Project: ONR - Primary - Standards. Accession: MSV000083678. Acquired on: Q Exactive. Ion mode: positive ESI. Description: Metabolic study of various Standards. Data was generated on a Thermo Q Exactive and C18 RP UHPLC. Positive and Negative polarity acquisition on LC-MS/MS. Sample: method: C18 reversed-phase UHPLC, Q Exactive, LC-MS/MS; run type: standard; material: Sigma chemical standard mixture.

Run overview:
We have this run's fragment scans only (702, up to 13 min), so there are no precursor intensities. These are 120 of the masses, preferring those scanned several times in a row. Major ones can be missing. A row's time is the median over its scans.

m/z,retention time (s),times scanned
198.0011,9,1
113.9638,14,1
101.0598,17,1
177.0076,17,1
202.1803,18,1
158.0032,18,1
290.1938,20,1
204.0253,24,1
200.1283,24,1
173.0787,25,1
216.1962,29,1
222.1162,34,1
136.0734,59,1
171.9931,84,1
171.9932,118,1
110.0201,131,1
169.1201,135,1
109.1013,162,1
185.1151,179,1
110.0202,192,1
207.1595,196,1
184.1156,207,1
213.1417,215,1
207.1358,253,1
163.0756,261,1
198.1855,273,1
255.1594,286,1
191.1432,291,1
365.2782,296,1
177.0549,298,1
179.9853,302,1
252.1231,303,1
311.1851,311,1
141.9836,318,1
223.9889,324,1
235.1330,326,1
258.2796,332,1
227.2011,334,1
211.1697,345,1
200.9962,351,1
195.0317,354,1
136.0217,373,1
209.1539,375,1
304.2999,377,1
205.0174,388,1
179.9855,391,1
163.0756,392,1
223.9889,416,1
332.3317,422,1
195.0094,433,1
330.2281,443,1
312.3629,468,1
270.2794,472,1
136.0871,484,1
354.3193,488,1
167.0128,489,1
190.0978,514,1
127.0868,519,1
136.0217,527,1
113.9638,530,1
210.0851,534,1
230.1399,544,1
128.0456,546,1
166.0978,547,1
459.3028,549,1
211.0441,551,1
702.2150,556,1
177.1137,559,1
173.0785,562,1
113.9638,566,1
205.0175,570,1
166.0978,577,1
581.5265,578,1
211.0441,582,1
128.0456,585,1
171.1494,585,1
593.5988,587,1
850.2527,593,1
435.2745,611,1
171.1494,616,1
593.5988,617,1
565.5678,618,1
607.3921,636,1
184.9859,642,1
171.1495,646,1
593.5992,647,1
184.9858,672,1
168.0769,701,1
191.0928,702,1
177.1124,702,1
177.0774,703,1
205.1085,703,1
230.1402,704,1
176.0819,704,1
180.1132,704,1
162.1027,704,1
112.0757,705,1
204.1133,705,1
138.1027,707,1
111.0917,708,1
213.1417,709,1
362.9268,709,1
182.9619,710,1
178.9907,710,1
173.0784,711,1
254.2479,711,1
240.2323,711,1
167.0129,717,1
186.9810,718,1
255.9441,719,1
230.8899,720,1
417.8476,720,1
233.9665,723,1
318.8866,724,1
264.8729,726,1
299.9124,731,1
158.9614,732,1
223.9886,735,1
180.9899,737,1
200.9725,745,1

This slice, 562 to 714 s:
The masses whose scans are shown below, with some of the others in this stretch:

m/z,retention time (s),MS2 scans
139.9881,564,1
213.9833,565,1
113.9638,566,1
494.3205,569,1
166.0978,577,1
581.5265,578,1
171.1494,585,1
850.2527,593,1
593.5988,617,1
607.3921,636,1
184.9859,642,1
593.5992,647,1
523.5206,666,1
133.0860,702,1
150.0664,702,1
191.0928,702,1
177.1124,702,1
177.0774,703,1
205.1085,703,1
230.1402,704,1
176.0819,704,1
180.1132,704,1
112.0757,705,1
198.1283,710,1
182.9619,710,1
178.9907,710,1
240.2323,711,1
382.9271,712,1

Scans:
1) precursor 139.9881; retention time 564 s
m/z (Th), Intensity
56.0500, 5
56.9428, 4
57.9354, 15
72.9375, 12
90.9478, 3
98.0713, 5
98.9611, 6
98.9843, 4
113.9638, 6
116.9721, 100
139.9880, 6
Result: Likely inorganic or metal-containing ion. Confidence 0.80.

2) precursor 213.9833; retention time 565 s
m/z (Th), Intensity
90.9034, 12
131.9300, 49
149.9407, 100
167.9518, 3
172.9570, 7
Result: Likely inorganic or metal-containing ion. Confidence 0.80.

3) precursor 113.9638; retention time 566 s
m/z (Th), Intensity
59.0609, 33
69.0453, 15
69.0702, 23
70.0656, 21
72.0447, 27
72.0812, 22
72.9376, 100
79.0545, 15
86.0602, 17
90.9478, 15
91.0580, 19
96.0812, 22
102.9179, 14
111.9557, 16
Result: Likely iron adduct ion: FeC2H4NO+. Confidence 0.97.

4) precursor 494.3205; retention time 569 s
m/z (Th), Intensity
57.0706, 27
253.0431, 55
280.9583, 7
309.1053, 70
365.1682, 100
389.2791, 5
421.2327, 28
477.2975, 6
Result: Tentative formulas, best first: C30H44N3OS+ 0.36; C24H45N3NaO6+ 0.10.

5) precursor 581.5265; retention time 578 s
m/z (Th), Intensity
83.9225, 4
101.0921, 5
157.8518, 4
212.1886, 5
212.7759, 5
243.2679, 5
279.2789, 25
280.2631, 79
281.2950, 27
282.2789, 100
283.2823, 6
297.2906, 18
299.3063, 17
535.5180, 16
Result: Best ion formula, uncertain: C35H69N2O4+. Confidence 0.72.
Peak formulas, by exact mass:
- 243.2679 C16H35O+
- 279.2789 C18H35N2+
- 280.2631 C18H34NO+
- 281.2950 C18H37N2+
- 282.2789 C18H36NO+
- 297.2906 C18H37N2O+
- 299.3063 C18H39N2O+
- 535.5180 C34H67N2O2+ (CH2O2 lost)

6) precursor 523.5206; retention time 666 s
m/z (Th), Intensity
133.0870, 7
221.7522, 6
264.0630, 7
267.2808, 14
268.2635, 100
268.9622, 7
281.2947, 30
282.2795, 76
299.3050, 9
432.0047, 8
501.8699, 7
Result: Ion C33H67N2O2+, likely [M+H]+ of C33H66N2O2; structure open. Confidence 0.95. Class: Fatty Acyls.
Peak formulas, by exact mass:
- 267.2808 C17H35N2+
- 268.2635 C17H34NO+
- 281.2947 C18H37N2+
- 282.2795 C18H36NO+
- 299.3050 C18H39N2O+
Possible structures for C33H66N2O2 [M+H]+ (probability):
- N-[(hexadecanoylamino)methyl]hexadecanamide, CCCCCCCCCCCCCCCC(=O)NCNC(=O)CCCCCCCCCCCCCCC: 0.11
- CCCCCCCCCCCCCCCC(=O)NCCNC(=O)CCCCCCCCCCCCCC (in silico): 0.07
- N-[3-(pentadecanoylamino)propyl]pentadecanamide, CCCCCCCCCCCCCCC(=O)NCCCNC(=O)CCCCCCCCCCCCCC: 0.04
- not listed: 0.78

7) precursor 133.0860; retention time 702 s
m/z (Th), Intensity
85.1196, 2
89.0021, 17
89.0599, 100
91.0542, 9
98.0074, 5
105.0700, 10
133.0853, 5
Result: Composition C6H13O3+; not identified further. May be an in-source fragment. Confidence 1.00.
Peak formulas, by exact mass:
- 89.0599 C4H9O2+ (C2H4O lost)
- 133.0853 C6H13O3+ (precursor)

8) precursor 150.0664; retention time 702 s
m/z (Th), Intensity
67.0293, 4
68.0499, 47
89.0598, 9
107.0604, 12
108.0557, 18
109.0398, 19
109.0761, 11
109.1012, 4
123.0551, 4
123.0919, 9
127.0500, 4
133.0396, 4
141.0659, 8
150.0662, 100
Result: Composition C7H8N3O+; not identified further. Confidence 0.96.
Peak formulas, by exact mass:
- 67.0293 C3H3N2+ (C4H5NO lost)
- 68.0499 C4H6N+ (C3H2N2O lost)
- 107.0604 C6H7N2+ (HNCO lost)
- 108.0557 C5H6N3+ (C2H2O lost)
- 109.0398 C5H5N2O+ (C2H3N lost)
- 123.0551 C6H7N2O+ (HCN lost)
- 133.0396 C7H5N2O+ (NH3 lost)
- 150.0662 C7H8N3O+ (precursor)

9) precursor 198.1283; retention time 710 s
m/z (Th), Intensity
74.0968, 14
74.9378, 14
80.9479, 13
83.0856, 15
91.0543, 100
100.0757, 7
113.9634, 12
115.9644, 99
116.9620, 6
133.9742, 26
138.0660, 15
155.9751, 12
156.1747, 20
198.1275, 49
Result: Composition C14H16N+; not identified further.

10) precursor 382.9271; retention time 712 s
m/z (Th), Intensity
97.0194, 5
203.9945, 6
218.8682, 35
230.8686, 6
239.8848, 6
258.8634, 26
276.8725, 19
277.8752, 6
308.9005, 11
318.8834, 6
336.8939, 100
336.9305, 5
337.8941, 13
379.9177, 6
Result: Likely inorganic or metal-containing ion. Confidence 0.80.

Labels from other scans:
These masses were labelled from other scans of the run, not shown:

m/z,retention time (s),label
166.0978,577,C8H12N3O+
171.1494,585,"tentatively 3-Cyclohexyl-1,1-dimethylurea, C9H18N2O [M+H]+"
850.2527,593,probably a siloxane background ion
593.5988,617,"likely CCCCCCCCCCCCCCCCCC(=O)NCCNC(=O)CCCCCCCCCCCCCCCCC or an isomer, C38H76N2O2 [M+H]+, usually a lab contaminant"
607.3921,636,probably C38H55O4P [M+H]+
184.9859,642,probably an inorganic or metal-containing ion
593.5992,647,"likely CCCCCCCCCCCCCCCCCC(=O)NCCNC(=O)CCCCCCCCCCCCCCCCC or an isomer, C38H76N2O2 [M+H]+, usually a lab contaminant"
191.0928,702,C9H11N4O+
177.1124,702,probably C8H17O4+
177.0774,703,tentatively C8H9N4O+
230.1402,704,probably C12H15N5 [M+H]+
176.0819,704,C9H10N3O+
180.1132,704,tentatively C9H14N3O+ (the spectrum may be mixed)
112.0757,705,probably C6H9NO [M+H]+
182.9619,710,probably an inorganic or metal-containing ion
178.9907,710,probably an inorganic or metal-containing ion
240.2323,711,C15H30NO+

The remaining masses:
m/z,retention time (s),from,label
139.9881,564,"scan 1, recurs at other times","probably an inorganic or metal-containing ion (perhaps background, or a peak's tail)"
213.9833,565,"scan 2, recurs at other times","probably an inorganic or metal-containing ion (perhaps background, or a peak's tail)"
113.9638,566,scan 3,probably an iron adduct ion
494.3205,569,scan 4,unknown
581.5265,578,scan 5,tentatively C35H69N2O4+
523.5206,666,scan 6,probably C33H66N2O2 [M+H]+
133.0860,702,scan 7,C6H13O3+
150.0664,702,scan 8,C7H8N3O+
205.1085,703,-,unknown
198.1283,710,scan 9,probably C14H16N+
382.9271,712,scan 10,probably an inorganic or metal-containing ion